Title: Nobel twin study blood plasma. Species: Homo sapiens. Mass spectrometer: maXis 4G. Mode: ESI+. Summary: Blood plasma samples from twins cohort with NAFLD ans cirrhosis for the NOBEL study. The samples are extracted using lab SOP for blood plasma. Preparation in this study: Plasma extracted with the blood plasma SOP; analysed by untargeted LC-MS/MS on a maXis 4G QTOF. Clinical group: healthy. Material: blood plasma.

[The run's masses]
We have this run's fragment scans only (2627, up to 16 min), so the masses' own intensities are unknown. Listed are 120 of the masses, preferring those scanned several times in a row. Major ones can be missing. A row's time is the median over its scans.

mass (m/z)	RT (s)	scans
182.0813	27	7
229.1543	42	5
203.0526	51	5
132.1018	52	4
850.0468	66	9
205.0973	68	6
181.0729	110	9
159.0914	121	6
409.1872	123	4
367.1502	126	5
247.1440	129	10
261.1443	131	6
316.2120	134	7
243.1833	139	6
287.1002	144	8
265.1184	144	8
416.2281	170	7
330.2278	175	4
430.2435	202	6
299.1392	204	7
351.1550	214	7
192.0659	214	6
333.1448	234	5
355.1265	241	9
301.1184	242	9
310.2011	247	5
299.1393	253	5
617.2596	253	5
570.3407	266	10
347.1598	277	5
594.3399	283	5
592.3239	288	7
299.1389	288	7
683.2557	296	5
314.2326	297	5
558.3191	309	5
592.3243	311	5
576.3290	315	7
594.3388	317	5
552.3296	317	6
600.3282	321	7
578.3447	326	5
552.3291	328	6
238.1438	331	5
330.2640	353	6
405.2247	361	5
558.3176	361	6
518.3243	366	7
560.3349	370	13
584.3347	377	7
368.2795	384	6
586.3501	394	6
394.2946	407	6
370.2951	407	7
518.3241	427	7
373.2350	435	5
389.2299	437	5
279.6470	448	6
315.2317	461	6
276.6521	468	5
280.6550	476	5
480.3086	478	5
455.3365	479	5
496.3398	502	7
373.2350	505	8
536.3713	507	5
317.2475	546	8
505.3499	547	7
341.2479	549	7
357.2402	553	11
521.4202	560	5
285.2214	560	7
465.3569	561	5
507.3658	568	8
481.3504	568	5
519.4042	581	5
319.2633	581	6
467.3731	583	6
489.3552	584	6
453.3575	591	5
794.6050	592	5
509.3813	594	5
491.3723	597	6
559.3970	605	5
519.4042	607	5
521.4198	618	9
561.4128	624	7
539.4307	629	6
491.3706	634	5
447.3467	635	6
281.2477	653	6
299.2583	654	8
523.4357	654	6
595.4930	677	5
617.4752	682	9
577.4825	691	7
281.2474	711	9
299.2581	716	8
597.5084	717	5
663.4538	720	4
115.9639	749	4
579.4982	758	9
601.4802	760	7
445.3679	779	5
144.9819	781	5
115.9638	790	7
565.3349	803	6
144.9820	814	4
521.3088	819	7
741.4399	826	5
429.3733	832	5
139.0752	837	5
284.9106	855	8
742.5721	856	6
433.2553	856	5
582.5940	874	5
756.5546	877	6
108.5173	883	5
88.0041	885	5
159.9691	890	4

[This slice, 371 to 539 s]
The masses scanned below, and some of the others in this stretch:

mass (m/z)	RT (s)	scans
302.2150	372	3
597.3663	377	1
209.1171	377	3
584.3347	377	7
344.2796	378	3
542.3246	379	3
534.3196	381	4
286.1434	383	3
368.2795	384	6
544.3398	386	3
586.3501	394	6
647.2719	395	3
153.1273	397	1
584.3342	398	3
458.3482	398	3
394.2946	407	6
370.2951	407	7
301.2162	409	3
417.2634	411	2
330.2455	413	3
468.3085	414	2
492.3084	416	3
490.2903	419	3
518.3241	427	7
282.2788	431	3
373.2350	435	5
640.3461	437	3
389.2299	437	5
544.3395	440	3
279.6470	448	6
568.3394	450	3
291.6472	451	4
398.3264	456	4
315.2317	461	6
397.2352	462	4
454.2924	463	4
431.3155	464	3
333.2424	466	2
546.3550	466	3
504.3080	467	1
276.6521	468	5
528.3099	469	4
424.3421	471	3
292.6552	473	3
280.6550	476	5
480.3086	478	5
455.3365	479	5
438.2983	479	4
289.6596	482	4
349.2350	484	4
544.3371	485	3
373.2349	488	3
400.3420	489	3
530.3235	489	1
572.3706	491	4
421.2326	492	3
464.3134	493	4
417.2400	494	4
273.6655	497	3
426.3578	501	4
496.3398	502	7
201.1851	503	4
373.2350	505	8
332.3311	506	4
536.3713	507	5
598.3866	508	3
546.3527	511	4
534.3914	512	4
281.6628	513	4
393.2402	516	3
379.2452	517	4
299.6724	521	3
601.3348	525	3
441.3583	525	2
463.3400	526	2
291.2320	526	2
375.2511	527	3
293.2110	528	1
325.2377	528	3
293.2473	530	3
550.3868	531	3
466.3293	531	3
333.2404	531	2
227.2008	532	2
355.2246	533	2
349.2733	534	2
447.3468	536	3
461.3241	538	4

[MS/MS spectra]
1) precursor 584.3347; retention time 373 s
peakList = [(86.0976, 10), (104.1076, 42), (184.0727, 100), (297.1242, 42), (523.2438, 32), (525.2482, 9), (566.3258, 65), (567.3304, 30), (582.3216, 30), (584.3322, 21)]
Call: Ion C30H51NO8P+, likely [M+H]+ of C30H50NO8P; structure open. Likely class: Glycerophospholipids.
Assigned peaks: 104.1076 = C5H14NO+; 184.0727 = C5H15NO4P+; 297.1242 = C15H22O4P+; 584.3322 = C30H51NO8P+ (precursor)

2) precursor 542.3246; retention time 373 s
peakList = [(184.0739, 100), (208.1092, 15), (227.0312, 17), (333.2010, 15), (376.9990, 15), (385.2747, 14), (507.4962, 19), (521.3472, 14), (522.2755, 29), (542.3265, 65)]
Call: Ion C28H49NO7P+, likely [M+H]+ of C28H48NO7P; structure open.

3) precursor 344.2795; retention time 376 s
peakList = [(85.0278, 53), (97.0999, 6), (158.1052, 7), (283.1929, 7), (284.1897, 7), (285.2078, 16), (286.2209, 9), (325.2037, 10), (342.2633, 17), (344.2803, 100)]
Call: The ion is C19H38NO4+.

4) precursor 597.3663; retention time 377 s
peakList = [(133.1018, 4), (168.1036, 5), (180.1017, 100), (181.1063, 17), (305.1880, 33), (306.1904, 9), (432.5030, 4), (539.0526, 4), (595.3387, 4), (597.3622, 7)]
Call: Tentatively Stercobilinogen, CCC1C(=O)NC(Cc2[nH]c(Cc3[nH]c(CC4NC(=O)C(C)C4CC)c(C)c3CCC(=O)O)c(CCC(=O)O)c2C)C1C or a related isomer (C33H48N4O6, [M+H]+). Likely class: Tetrapyrroles and derivatives.
Assigned peaks: 180.1017 = C10H14NO2+; 305.1880 = C20H23N3+•; 597.3622 = C33H49N4O6+ (precursor)
Possible structures for C33H48N4O6 [M+H]+ (probability): Stercobilinogen, CCC1C(=O)NC(Cc2[nH]c(Cc3[nH]c(CC4NC(=O)C(C)C4CC)c(C)c3CCC(=O)O)c(CCC(=O)O)c2C)C1C: 0.40; none of these: 0.60

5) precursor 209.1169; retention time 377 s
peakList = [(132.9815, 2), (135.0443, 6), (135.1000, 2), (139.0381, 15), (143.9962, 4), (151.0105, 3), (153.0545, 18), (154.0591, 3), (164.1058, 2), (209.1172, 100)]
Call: Ion C12H17O3+, likely [M+H]+ of C12H16O3; structure open.
Assigned peaks: 135.0443 = C8H7O2+ (C4H10O lost); 139.0381 = C7H7O3+ (C5H10 lost); 153.0545 = C8H9O3+ (C4H8 lost); 209.1172 = C12H17O3+ (precursor)

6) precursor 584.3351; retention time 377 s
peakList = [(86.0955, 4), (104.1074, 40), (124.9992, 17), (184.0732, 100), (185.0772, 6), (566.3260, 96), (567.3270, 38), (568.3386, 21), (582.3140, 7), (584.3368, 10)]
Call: Ion C30H51NO8P+, likely [M+H]+ of C30H50NO8P; structure open. Likely class: Glycerophospholipids.
Assigned peaks: 86.0955 = C5H12N+; 104.1074 = C5H14NO+; 124.9992 = C2H6O4P+; 184.0732 = C5H15NO4P+; 584.3368 = C30H51NO8P+ (precursor)

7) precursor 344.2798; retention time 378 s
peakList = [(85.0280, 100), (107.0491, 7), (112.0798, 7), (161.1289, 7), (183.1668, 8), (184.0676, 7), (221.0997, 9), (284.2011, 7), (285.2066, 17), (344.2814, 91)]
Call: Precursor loses C3H9N to 285.2066. Small ions: 107.0491 C7H7O+, 85.0280 C4H5O2+. Candidate ion formulas, none certain: C19H38NO4+, score 0.45. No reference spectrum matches.

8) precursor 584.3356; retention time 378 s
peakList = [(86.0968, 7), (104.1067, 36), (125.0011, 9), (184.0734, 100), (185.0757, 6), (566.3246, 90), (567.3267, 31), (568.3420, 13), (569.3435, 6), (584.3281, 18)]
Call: Ion C30H51NO8P+, likely [M+H]+ of C30H50NO8P; structure open. Likely class: Glycerophospholipids.
Assigned peaks: 86.0968 = C5H12N+; 104.1067 = C5H14NO+; 184.0734 = C5H15NO4P+; 566.3246 = C30H49NO7P+ (H2O lost); 584.3281 = C30H51NO8P+ (precursor)

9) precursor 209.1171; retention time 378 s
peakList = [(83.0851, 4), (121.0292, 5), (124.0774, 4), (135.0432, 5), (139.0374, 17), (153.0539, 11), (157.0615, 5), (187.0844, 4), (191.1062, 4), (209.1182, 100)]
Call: Ion C12H17O3+, likely [M+H]+ of C12H16O3; structure open.

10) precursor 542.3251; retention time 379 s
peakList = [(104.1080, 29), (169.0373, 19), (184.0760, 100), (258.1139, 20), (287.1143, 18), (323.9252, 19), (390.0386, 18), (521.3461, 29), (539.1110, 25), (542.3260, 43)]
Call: The ion is C28H49NO7P+. This scan alone may not settle the call.

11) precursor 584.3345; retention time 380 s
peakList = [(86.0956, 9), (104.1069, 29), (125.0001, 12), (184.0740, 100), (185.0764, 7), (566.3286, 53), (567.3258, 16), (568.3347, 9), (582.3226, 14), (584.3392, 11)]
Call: The ion is C30H51NO8P+. This scan alone may not settle the call.
Assigned peaks: 86.0956 = C5H12N+; 104.1069 = C5H14NO+; 125.0001 = C2H6O4P+; 184.0740 = C5H15NO4P+; 584.3392 = C30H51NO8P+ (precursor)

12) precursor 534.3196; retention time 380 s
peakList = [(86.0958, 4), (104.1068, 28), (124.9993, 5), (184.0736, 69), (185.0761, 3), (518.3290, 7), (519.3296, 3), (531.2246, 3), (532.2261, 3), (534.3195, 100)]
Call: Likely the lipid PC 18:2 (C26H48NO8P, [M+H]+).
Assigned peaks: 86.0958 = C5H12N+; 104.1068 = C5H14NO+; 124.9993 = C2H6O4P+; 184.0736 = C5H15NO4P+; 534.3195 = C26H49NO8P+ (precursor)

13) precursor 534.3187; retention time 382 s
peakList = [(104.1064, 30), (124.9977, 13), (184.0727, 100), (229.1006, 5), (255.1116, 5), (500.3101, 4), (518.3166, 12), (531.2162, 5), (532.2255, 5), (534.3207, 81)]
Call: A weak lead: PC 18:2, C26H48NO8P, [M+H]+. This scan alone may not settle the call.
Assigned peaks: 104.1064 = C5H14NO+; 184.0727 = C5H15NO4P+; 229.1006 = C18H13+; 534.3207 = C26H49NO8P+ (precursor)

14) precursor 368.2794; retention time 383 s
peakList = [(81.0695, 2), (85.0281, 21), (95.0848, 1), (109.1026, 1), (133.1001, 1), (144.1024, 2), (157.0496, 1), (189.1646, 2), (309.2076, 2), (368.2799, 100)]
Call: The ion is C21H38NO4+.
Assigned peaks: 81.0695 = C6H9+; 85.0281 = C4H5O2+; 95.0848 = C7H11+; 133.1001 = C10H13+; 144.1024 = C7H14NO2+; 368.2799 = C21H38NO4+ (precursor)

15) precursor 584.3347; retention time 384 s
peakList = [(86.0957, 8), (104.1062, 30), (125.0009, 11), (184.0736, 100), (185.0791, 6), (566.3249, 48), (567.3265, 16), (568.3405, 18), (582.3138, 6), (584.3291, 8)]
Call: Ion C30H51NO8P+, likely [M+H]+ of C30H50NO8P; structure open. Likely class: Glycerophospholipids.
Assigned peaks: 86.0957 = C5H12N+; 104.1062 = C5H14NO+; 184.0736 = C5H15NO4P+; 566.3249 = C30H49NO7P+ (H2O lost); 584.3291 = C30H51NO8P+ (precursor)

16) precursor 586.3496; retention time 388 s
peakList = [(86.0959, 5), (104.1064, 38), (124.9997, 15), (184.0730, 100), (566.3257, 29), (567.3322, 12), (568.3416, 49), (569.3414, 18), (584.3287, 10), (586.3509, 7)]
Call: Ion C30H53NO8P+, likely [M+H]+ of C30H52NO8P; structure open. Likely class: Glycerophospholipids.
Assigned peaks: 86.0959 = C5H12N+; 104.1064 = C5H14NO+; 124.9997 = C2H6O4P+; 184.0730 = C5H15NO4P+; 567.3322 = C30H50NO7P+•; 586.3509 = C30H53NO8P+ (precursor)

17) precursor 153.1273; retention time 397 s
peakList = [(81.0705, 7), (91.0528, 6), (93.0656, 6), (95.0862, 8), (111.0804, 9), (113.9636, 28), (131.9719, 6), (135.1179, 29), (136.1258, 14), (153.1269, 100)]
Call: Ion C10H17O+, likely [M+H]+ of C10H16O; structure open.

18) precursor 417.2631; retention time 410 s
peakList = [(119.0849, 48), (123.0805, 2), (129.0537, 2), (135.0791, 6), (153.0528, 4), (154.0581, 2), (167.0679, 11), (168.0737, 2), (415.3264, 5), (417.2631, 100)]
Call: Best ion formula, uncertain: C25H37O5+.
Assigned peaks: 119.0849 = C9H11+; 123.0805 = C8H11O+; 129.0537 = C6H9O3+; 417.2631 = C25H37O5+ (precursor)

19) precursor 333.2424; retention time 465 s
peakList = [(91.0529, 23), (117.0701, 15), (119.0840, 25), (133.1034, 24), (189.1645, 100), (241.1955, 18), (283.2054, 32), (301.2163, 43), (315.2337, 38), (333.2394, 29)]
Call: The ion is C21H33O3+.
Assigned peaks: 117.0701 = C9H9+; 189.1645 = C14H21+; 241.1955 = C18H25+ (C3H8O3 lost); 283.2054 = C20H27O+; 301.2163 = C20H29O2+ (CH4O lost); 333.2394 = C21H33O3+ (precursor)

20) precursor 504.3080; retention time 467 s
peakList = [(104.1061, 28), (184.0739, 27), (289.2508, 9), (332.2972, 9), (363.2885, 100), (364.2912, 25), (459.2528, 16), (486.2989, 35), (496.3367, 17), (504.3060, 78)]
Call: The ion is C25H47NO7P+.
Assigned peaks: 104.1061 = C5H14NO+; 184.0739 = C5H15NO4P+; 363.2885 = C23H39O3+; 504.3060 = C25H47NO7P+ (precursor)

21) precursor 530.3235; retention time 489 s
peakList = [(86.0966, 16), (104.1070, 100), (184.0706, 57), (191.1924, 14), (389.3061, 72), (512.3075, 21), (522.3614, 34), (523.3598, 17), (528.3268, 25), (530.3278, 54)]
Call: Formula only (level 4): ion C27H49NO7P+; adduct uncertain.
Assigned peaks: 86.0966 = C5H12N+; 104.1070 = C5H14NO+; 530.3278 = C27H49NO7P+ (precursor)

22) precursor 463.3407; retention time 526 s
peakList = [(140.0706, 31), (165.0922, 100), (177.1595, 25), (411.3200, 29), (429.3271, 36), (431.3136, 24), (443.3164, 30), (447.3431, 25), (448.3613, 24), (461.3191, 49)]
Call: Precursor loses CH4O to 431.3136. Small ions: 140.0706 C7H10NO2+. No formula scored well. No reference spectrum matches.

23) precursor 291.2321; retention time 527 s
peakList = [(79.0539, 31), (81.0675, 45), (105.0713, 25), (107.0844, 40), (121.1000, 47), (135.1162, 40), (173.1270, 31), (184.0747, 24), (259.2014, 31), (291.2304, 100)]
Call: Small ions: 135.1162 C10H15+, 79.0539 C6H7+. No formula scored well. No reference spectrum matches.

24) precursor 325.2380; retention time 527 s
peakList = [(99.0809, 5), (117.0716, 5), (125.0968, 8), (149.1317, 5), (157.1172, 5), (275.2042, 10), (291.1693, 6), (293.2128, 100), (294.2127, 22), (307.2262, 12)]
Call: Best ion formula, uncertain: C19H33O4+. This scan alone may not settle the call.

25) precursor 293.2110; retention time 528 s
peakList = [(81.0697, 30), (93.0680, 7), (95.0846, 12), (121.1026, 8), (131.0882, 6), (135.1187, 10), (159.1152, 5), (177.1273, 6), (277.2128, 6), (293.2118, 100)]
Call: The ion is C18H29O3+.

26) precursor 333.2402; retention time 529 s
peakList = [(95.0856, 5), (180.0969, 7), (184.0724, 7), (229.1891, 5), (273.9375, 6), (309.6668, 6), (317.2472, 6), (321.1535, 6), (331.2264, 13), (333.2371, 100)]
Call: Small ions: 95.0856 C7H11+. No formula scored well. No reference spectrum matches.

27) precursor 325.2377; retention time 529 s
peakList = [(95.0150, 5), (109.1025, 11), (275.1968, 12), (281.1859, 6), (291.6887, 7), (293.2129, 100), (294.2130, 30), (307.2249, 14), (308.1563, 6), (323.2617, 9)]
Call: Best ion formula, uncertain: C19H33O4+.

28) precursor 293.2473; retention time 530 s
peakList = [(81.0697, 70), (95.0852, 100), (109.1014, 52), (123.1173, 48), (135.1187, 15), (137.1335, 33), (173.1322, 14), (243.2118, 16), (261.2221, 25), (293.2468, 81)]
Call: A weak lead: FA 18:3 methyl ester, C19H32O2, [M+H]+.
Assigned peaks: 81.0697 = C6H9+; 95.0852 = C7H11+; 109.1014 = C8H13+; 123.1173 = C9H15+; 293.2468 = C19H33O2+ (precursor)

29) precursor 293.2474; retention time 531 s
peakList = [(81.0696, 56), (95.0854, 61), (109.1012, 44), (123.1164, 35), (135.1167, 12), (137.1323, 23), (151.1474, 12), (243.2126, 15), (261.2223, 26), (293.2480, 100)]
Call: A weak lead: FA 18:3 methyl ester, C19H32O2, [M+H]+.
Assigned peaks: 81.0696 = C6H9+; 95.0854 = C7H11+; 109.1012 = C8H13+; 123.1164 = C9H15+; 135.1167 = C10H15+; 137.1323 = C10H17+; 151.1474 = C11H19+; 293.2480 = C19H33O2+ (precursor)

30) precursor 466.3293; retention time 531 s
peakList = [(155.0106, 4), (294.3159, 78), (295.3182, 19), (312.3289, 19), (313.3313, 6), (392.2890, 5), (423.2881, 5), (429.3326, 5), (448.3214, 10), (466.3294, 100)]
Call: A weak lead: LPE O-18:1, C23H48NO6P, [M+H]+. This scan alone may not settle the call.
Assigned peaks: 155.0106 = C3H8O5P+; 294.3159 = C20H40N+; 466.3294 = C23H49NO6P+ (precursor)

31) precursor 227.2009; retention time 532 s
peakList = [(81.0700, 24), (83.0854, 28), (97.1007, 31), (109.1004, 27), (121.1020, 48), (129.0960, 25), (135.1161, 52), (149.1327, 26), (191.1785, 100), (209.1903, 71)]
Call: Tentatively delta-Tetradecalactone, CCCCCCCCCC1CCCC(=O)O1 or a related isomer (C14H26O2, [M+H]+).
Assigned peaks: 81.0700 = C6H9+; 83.0854 = C6H11+; 97.1007 = C7H13+; 109.1004 = C8H13+; 121.1020 = C9H13+; 149.1327 = C11H17+; 191.1785 = C14H23+ (2 H2O lost); 209.1903 = C14H25O+ (H2O lost)
Possible structures for C14H26O2 [M+H]+ (probability): delta-Tetradecalactone, CCCCCCCCCC1CCCC(=O)O1: 0.36; gamma-Tetradecalactone, CCCCCCCCCCC1CCC(=O)O1: 0.07; 8-heptyloxocan-2-one, CCCCCCCC1CCCCCC(=O)O1: 0.04; none of these: 0.53

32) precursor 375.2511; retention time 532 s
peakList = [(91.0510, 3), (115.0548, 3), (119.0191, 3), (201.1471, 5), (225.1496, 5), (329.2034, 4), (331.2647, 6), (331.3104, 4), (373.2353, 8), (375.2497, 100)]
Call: Best ion formula, uncertain: C21H36NaO4+. This scan alone may not settle the call.

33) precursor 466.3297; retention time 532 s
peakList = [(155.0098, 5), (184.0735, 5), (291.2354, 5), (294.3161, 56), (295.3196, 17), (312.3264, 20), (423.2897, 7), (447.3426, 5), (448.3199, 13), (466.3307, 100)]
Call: Ion C23H49NO6P+, likely [M+H]+ of C23H48NO6P; structure open. Likely class: Glycerophospholipids.
Assigned peaks: 155.0098 = C3H8O5P+; 184.0735 = C5H15NO4P+; 294.3161 = C20H40N+; 312.3264 = C20H42NO+; 466.3307 = C23H49NO6P+ (precursor)

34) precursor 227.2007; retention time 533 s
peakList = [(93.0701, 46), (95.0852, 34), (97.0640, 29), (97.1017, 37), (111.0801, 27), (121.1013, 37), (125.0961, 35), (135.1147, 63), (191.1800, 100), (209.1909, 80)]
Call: The ion is C14H27O2+. Likely class: Lactones.
Assigned peaks: 93.0701 = C7H9+; 95.0852 = C7H11+; 97.0640 = C6H9O+; 97.1017 = C7H13+; 111.0801 = C7H11O+; 121.1013 = C9H13+; 125.0961 = C8H13O+; 191.1800 = C14H23+ (2 H2O lost)
Possible structures for C14H26O2 [M+H]+ (probability): delta-Tetradecalactone, CCCCCCCCCC1CCCC(=O)O1: 0.33; gamma-Tetradecalactone, CCCCCCCCCCC1CCC(=O)O1: 0.06; none of these: 0.61

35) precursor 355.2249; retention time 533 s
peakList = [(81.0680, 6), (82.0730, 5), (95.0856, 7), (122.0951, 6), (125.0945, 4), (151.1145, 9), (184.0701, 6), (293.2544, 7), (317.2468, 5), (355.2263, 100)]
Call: Small ions: 95.0856 C7H11+. No formula scored well. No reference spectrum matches.

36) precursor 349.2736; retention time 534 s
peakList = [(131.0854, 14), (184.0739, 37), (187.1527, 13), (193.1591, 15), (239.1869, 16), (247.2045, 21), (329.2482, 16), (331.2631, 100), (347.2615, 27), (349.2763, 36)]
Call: Precursor loses H2O to 331.2631. Small ions: 131.0854 C10H11+. No formula scored well. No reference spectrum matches.

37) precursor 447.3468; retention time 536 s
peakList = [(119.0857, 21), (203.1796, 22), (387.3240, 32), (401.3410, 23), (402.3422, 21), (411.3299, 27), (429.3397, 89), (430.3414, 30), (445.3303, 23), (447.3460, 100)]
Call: Precursor loses CH2O2 to 401.3410. Small ions: 119.0857 C9H11+. No formula scored well. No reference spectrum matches.

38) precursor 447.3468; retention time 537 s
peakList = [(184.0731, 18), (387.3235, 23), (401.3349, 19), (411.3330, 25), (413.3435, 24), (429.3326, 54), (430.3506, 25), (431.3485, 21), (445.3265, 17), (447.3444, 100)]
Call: No formula scored well. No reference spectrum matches.

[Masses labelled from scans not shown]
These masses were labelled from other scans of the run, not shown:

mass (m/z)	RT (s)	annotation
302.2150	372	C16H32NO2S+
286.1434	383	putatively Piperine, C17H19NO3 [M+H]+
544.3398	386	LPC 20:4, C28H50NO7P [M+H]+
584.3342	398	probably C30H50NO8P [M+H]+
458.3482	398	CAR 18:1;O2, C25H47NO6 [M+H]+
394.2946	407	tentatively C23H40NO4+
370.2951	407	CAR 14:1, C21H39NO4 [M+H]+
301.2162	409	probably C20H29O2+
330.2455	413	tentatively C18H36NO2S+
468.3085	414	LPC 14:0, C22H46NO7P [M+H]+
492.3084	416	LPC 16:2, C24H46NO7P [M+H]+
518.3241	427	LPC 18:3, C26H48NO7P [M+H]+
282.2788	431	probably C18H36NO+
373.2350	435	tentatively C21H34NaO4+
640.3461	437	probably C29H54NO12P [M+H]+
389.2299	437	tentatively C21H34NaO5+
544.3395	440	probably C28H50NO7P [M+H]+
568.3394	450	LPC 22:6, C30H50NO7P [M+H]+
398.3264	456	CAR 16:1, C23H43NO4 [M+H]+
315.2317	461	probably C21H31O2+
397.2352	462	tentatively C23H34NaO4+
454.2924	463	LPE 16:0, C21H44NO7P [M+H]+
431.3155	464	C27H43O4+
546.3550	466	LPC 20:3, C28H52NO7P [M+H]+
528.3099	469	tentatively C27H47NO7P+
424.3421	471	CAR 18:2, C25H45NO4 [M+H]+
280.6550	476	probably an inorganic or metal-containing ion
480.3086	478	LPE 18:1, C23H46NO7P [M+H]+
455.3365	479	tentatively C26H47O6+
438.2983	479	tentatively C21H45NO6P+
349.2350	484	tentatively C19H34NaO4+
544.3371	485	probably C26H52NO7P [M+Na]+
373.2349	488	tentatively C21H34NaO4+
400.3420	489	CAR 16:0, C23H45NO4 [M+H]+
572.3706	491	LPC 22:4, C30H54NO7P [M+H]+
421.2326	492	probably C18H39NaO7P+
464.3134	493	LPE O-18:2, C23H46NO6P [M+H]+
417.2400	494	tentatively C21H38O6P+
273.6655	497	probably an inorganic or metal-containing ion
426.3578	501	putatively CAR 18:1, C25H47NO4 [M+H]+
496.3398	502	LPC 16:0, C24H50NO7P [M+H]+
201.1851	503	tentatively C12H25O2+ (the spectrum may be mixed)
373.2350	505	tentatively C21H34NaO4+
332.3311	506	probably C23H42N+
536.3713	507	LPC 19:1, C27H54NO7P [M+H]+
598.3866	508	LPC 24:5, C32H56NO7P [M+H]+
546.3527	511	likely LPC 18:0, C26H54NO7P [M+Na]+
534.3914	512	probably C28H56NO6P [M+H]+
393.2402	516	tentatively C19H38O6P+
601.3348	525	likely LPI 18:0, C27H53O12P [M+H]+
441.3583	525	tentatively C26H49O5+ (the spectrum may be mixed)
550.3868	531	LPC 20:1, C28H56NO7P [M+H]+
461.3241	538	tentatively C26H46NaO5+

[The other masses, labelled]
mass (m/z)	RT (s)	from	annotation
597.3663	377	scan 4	tentatively Stercobilinogen or an isomer, C33H48N4O6 [M+H]+
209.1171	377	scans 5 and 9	probably C12H16O3 [M+H]+
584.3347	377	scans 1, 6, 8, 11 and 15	probably C30H50NO8P [M+H]+
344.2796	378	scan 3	probably C19H38NO4+
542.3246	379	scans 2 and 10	probably C28H48NO7P [M+H]+
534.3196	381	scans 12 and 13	likely PC 18:2, C26H48NO8P [M+H]+
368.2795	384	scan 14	C21H38NO4+
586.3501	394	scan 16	probably C30H52NO8P [M+H]+
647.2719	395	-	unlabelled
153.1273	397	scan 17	probably C10H16O [M+H]+
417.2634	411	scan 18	tentatively C25H37O5+
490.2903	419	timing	probably [M+Na]+ of the molecule that gives 468.3085 (LPC 14:0)
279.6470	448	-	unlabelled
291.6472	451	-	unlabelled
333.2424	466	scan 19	C21H33O3+
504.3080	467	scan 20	C25H47NO7P+
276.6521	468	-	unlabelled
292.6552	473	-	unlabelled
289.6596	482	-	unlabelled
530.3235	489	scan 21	C27H49NO7P+
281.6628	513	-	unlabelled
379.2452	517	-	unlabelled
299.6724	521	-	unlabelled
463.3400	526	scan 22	unlabelled
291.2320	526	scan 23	unlabelled
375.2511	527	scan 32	tentatively C21H36NaO4+
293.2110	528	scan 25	probably C18H29O3+
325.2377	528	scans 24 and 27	tentatively C19H33O4+
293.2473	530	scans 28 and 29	tentatively FA 18:3 methyl ester, C19H32O2 [M+H]+
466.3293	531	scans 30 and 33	tentatively LPE O-18:1, C23H48NO6P [M+H]+
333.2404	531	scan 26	unlabelled
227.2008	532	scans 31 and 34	tentatively delta-Tetradecalactone or an isomer, C14H26O2 [M+H]+
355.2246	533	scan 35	unlabelled
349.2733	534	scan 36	unlabelled
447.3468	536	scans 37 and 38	unlabelled

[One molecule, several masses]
- At 414 s, 2 masses probably come from one molecule, LPC 14:0 (C22H46NO7P): 468.3085 [M+H]+ and 490.2903 [M+Na]+.